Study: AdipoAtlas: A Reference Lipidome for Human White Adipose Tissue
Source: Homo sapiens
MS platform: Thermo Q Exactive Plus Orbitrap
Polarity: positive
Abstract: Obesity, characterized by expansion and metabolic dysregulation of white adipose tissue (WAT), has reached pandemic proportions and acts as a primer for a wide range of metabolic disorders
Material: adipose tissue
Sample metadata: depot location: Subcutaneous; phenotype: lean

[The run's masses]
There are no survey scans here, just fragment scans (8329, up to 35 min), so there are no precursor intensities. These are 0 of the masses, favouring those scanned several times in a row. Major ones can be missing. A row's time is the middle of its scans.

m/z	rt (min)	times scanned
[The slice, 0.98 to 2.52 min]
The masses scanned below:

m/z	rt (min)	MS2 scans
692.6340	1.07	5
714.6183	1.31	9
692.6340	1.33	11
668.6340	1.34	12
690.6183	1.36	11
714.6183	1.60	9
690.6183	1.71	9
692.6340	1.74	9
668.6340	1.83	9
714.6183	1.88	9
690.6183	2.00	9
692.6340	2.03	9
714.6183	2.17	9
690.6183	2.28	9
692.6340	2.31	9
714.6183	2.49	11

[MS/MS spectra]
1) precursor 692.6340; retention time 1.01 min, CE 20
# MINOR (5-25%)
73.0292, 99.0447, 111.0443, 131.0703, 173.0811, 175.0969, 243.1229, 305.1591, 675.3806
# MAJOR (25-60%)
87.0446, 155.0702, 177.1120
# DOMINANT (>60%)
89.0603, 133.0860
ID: Ion formula probably C47H82NO2+. This scan alone may not settle the call. Much of the strong signal is not assigned to this ion.

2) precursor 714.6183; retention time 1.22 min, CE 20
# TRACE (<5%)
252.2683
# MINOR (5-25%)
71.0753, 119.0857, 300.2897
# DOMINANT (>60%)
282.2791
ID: Ion formula probably C49H80NO2+. This scan alone may not settle the call.
Fragment ions: 119.0857: C9H11+; 282.2791: C18H36NO+; 300.2897: C18H38NO2+

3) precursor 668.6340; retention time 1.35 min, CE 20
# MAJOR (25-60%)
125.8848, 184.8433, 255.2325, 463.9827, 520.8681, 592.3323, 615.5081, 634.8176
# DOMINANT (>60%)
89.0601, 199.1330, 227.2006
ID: Tentatively the lipid CE 18:1 (C45H78O2, [M+NH4]+). Much of the strong signal is not assigned to this ion.

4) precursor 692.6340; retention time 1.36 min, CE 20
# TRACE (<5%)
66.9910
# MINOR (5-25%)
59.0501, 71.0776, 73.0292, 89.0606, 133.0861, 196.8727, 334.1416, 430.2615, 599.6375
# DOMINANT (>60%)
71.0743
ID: Ion formula probably C47H82NO2+. This scan alone may not settle the call.
Fragment ions: 59.0501: C3H7O+; 73.0292: C3H5O2+

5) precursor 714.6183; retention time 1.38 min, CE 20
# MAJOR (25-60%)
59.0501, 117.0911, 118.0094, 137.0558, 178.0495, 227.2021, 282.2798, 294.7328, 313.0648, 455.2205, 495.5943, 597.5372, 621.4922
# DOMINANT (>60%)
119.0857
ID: Ion formula probably C49H80NO2+. This scan alone may not settle the call.

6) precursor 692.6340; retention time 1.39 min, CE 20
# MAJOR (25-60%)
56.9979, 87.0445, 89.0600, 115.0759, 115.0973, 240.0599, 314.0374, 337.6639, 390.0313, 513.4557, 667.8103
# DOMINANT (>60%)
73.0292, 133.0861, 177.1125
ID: Ion formula probably C47H82NO2+. This scan alone may not settle the call. Much of the strong signal is not assigned to this ion.

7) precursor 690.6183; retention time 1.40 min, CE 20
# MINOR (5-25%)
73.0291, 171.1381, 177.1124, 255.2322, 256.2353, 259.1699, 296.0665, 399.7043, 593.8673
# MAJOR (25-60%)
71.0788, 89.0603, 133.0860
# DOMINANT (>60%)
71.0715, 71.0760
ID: Ion formula probably C47H80NO2+. This scan alone may not settle the call.
Fragment ions: 73.0291: C3H5O2+; 171.1381: C10H19O2+; 255.2322: C16H31O2+; 259.1699: C17H23O2+

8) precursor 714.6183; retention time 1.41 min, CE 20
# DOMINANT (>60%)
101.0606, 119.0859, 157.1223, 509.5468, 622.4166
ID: Ion formula probably C47H81NNaO2+. Another ion of the same compound would help confirm this.
Fragment ions: 101.0606: C5H9O2+; 119.0859: C9H11+

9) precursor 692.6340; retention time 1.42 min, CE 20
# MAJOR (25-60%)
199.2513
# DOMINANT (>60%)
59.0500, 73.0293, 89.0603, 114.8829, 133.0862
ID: Ion formula probably C47H82NO2+. This scan alone may not settle the call.
Fragment ions: 59.0500: C3H7O+; 73.0293: C3H5O2+

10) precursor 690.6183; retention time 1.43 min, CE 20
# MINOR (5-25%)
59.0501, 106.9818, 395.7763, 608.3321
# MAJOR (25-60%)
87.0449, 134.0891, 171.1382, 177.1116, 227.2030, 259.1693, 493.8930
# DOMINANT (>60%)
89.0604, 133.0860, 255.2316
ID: Ion formula probably C47H80NO2+. This scan alone may not settle the call. Much of the strong signal is not assigned to this ion.

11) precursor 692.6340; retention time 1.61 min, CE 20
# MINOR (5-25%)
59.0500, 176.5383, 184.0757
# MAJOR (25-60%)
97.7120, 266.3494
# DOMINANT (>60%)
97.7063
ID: Ion formula probably C47H82NO2+. This scan alone may not settle the call. Much of the strong signal is not assigned to this ion.

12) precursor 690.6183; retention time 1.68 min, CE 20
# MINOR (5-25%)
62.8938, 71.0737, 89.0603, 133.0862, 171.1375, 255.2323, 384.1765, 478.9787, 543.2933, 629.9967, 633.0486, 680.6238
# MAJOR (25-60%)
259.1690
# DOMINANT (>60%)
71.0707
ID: Ion formula probably C47H80NO2+. This scan alone may not settle the call. Much of the strong signal is not assigned to this ion.

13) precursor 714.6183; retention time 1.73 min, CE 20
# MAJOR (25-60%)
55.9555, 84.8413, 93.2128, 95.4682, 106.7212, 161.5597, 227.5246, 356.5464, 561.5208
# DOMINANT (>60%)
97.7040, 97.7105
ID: Ion formula probably C47H81NNaO2+. Another ion of the same compound would help confirm this. Much of the strong signal is not assigned to this ion.

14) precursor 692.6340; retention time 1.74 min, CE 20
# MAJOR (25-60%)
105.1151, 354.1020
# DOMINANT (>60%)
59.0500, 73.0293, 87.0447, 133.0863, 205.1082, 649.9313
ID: Ion formula probably C47H82NO2+. This scan alone may not settle the call.
Fragment ions: 59.0500: C3H7O+; 73.0293: C3H5O2+; 87.0447: C4H7O2+

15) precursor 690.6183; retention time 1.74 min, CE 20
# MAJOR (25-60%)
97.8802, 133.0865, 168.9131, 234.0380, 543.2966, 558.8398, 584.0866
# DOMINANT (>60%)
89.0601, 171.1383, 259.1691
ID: Ion formula probably C47H80NO2+. This scan alone may not settle the call. Much of the strong signal is not assigned to this ion.

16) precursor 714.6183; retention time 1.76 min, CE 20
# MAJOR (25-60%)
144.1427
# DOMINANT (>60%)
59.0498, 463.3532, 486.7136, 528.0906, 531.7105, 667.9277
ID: Ion formula probably C47H81NNaO2+. Another ion of the same compound would help confirm this. Much of the strong signal is not assigned to this ion.

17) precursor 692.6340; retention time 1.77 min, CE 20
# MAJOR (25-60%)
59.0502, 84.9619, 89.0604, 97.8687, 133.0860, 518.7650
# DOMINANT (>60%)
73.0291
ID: Likely the lipid CE 20:3 (C47H78O2, [M+NH4]+). This scan alone may not settle the call.
Fragment ions: 59.0502: C3H7O+; 73.0291: C3H5O2+

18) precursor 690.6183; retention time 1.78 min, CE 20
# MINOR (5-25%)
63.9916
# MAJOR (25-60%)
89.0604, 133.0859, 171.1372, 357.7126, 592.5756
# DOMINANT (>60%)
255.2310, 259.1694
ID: Ion formula probably C47H80NO2+. This scan alone may not settle the call.
Fragment ions: 171.1372: C10H19O2+; 255.2310: C16H31O2+; 259.1694: C17H23O2+
Chance of each structure for C47H76O2 [M+NH4]+: CCC=CCC=CCC=CCC=CCCCCCC(=O)OC1CCC2(C)C(=CCC3C2CCC2(C)C(C(C)CCC(C)C(C)C)CCC32)C1: 23%; SE 29:1/18:4, CCC=CCC=CCC=CCC=CCCCCC(=O)OC1CCC2(C)C(=CCC3C2CCC2(C)C(C(C)CCC(CC)C(C)C)CCC32)C1: 8%; none of these: 69%

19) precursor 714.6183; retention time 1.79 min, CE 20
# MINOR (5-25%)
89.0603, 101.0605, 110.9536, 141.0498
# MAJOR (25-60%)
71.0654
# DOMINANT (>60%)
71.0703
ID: Ion formula probably C47H81NNaO2+. Another ion of the same compound would help confirm this. Much of the strong signal is not assigned to this ion.

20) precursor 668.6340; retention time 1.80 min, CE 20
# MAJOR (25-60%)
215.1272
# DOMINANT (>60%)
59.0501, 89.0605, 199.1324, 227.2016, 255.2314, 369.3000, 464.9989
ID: Ion formula probably C45H82NO2+.
Fragment ions: 59.0501: C3H7O+; 227.2016: C14H27O2+; 255.2314: C16H31O2+

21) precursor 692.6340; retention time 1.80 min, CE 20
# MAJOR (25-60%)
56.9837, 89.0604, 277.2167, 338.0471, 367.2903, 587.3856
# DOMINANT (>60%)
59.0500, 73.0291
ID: Ion formula probably C47H82NO2+. This scan alone may not settle the call.
Fragment ions: 59.0500: C3H7O+; 73.0291: C3H5O2+; 277.2167: C18H29O2+

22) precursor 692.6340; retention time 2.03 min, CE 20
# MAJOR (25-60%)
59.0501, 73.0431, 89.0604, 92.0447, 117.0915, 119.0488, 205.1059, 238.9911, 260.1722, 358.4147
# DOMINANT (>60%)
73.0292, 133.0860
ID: Ion formula probably C47H82NO2+. This scan alone may not settle the call.

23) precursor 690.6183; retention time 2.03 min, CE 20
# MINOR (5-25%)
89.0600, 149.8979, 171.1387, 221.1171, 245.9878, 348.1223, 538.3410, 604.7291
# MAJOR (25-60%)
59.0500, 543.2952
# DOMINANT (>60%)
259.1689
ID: C47H80NO2+; most likely C47H76O2 as [M+NH4]+. No structure assigned.
Fragment ions: 59.0500: C3H7O+; 171.1387: C10H19O2+; 259.1689: C17H23O2+
Chance of each structure for C47H76O2 [M+NH4]+: CCC=CCC=CCC=CCC=CCCCCCC(=O)OC1CCC2(C)C(=CCC3C2CCC2(C)C(C(C)CCC(C)C(C)C)CCC32)C1: 36%; SE 29:1/18:4, CCC=CCC=CCC=CCC=CCCCCC(=O)OC1CCC2(C)C(=CCC3C2CCC2(C)C(C(C)CCC(CC)C(C)C)CCC32)C1: 13%; none of these: 51%

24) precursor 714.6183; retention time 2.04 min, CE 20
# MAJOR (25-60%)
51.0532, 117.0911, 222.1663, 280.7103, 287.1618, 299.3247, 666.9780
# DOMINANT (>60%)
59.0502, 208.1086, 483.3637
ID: Ion formula probably C47H81NNaO2+. Another ion of the same compound would help confirm this. Much of the strong signal is not assigned to this ion.

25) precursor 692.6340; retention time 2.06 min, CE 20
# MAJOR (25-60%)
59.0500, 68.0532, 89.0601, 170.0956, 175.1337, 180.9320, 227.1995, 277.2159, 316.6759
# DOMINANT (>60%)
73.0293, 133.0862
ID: Ion formula probably C47H82NO2+. This scan alone may not settle the call.
Fragment ions: 59.0500: C3H7O+; 73.0293: C3H5O2+; 170.0956: C12H12N+; 227.1995: C14H27O2+; 277.2159: C18H29O2+

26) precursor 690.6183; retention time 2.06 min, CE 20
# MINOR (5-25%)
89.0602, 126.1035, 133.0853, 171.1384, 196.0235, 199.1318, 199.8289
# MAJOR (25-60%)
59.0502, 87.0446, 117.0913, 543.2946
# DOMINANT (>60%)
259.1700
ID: Ion formula probably C47H80NO2+.
Fragment ions: 59.0502: C3H7O+; 87.0446: C4H7O2+; 117.0913: C6H13O2+; 171.1384: C10H19O2+; 259.1700: C17H23O2+

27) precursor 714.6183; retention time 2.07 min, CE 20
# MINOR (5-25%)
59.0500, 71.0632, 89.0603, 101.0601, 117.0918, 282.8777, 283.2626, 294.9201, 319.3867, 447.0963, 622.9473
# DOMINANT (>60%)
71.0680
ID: Ion formula probably C47H81NNaO2+. Another ion of the same compound would help confirm this. Much of the strong signal is not assigned to this ion.

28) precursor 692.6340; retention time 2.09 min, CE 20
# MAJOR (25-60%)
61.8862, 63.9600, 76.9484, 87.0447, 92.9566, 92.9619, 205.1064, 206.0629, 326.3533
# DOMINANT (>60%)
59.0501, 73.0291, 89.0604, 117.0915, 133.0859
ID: Ion formula probably C47H82NO2+.
Fragment ions: 59.0501: C3H7O+; 73.0291: C3H5O2+; 87.0447: C4H7O2+; 117.0915: C6H13O2+

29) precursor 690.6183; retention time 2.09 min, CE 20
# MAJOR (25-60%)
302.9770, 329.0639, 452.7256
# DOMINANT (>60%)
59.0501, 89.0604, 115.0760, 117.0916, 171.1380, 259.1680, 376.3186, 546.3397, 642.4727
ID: Ion formula probably C47H80NO2+. This scan alone may not settle the call.
Fragment ions: 59.0501: C3H7O+; 115.0760: C6H11O2+; 117.0916: C6H13O2+; 171.1380: C10H19O2+; 259.1680: C17H23O2+; 376.3186: C24H42NO2+

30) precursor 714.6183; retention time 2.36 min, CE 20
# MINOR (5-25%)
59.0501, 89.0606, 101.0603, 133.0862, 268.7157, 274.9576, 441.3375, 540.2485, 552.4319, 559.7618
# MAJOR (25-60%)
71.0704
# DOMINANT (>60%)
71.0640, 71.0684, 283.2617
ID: Ion formula probably C47H81NNaO2+. Another ion of the same compound would help confirm this.

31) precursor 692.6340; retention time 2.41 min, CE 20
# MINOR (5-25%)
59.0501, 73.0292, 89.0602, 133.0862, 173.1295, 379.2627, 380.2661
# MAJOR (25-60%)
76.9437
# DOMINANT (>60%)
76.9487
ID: Ion formula probably C47H82NO2+.

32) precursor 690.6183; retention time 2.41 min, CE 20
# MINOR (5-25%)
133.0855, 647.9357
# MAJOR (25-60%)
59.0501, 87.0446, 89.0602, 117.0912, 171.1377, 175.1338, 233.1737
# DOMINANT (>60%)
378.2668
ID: Ion formula probably C47H80NO2+.
Fragment ions: 59.0501: C3H7O+; 87.0446: C4H7O2+; 117.0912: C6H13O2+; 171.1377: C10H19O2+
Chance of each structure for C47H76O2 [M+NH4]+: CCC=CCC=CCC=CCC=CCCCCCC(=O)OC1CCC2(C)C(=CCC3C2CCC2(C)C(C(C)CCC(C)C(C)C)CCC32)C1: 19%; SE 29:1/18:4, CCC=CCC=CCC=CCC=CCCCCC(=O)OC1CCC2(C)C(=CCC3C2CCC2(C)C(C(C)CCC(CC)C(C)C)CCC32)C1: 8%; none of these: 73%

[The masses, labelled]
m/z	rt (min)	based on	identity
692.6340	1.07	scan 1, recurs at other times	tentatively C47H82NO2+ (the spectrum may be mixed) (perhaps background, or a peak's tail)
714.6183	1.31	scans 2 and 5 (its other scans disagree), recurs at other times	tentatively C49H80NO2+ (perhaps background, or a peak's tail)
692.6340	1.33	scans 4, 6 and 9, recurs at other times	tentatively C47H82NO2+ (perhaps background, or a peak's tail)
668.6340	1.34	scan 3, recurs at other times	tentatively CE 18:1, C45H78O2 [M+NH4]+ (the spectrum may be mixed) (perhaps background, or a peak's tail)
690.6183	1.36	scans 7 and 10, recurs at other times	tentatively C47H80NO2+ (perhaps background, or a peak's tail)
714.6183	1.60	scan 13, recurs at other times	tentatively C47H81NNaO2+ (the spectrum may be mixed) (perhaps background, or a peak's tail)
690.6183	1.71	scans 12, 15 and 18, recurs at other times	tentatively C47H80NO2+ (the spectrum may be mixed) (perhaps background, or a peak's tail)
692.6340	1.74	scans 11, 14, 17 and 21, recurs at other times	likely CE 20:3, C47H78O2 [M+NH4]+ (perhaps background, or a peak's tail)
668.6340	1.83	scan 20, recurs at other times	tentatively C45H82NO2+ (perhaps background, or a peak's tail)
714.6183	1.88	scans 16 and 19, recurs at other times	tentatively C47H81NNaO2+ (the spectrum may be mixed) (perhaps background, or a peak's tail)
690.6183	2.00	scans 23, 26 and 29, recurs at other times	probably C47H76O2 [M+NH4]+ (perhaps background, or a peak's tail)
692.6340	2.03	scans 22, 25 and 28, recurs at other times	tentatively C47H82NO2+ (perhaps background, or a peak's tail)
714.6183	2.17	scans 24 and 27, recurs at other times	tentatively C47H81NNaO2+ (the spectrum may be mixed) (perhaps background, or a peak's tail)
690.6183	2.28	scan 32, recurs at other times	tentatively C47H80NO2+ (perhaps background, or a peak's tail)
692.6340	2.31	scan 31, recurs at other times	tentatively C47H82NO2+ (perhaps background, or a peak's tail)
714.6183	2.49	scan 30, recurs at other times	tentatively C47H81NNaO2+ (perhaps background, or a peak's tail)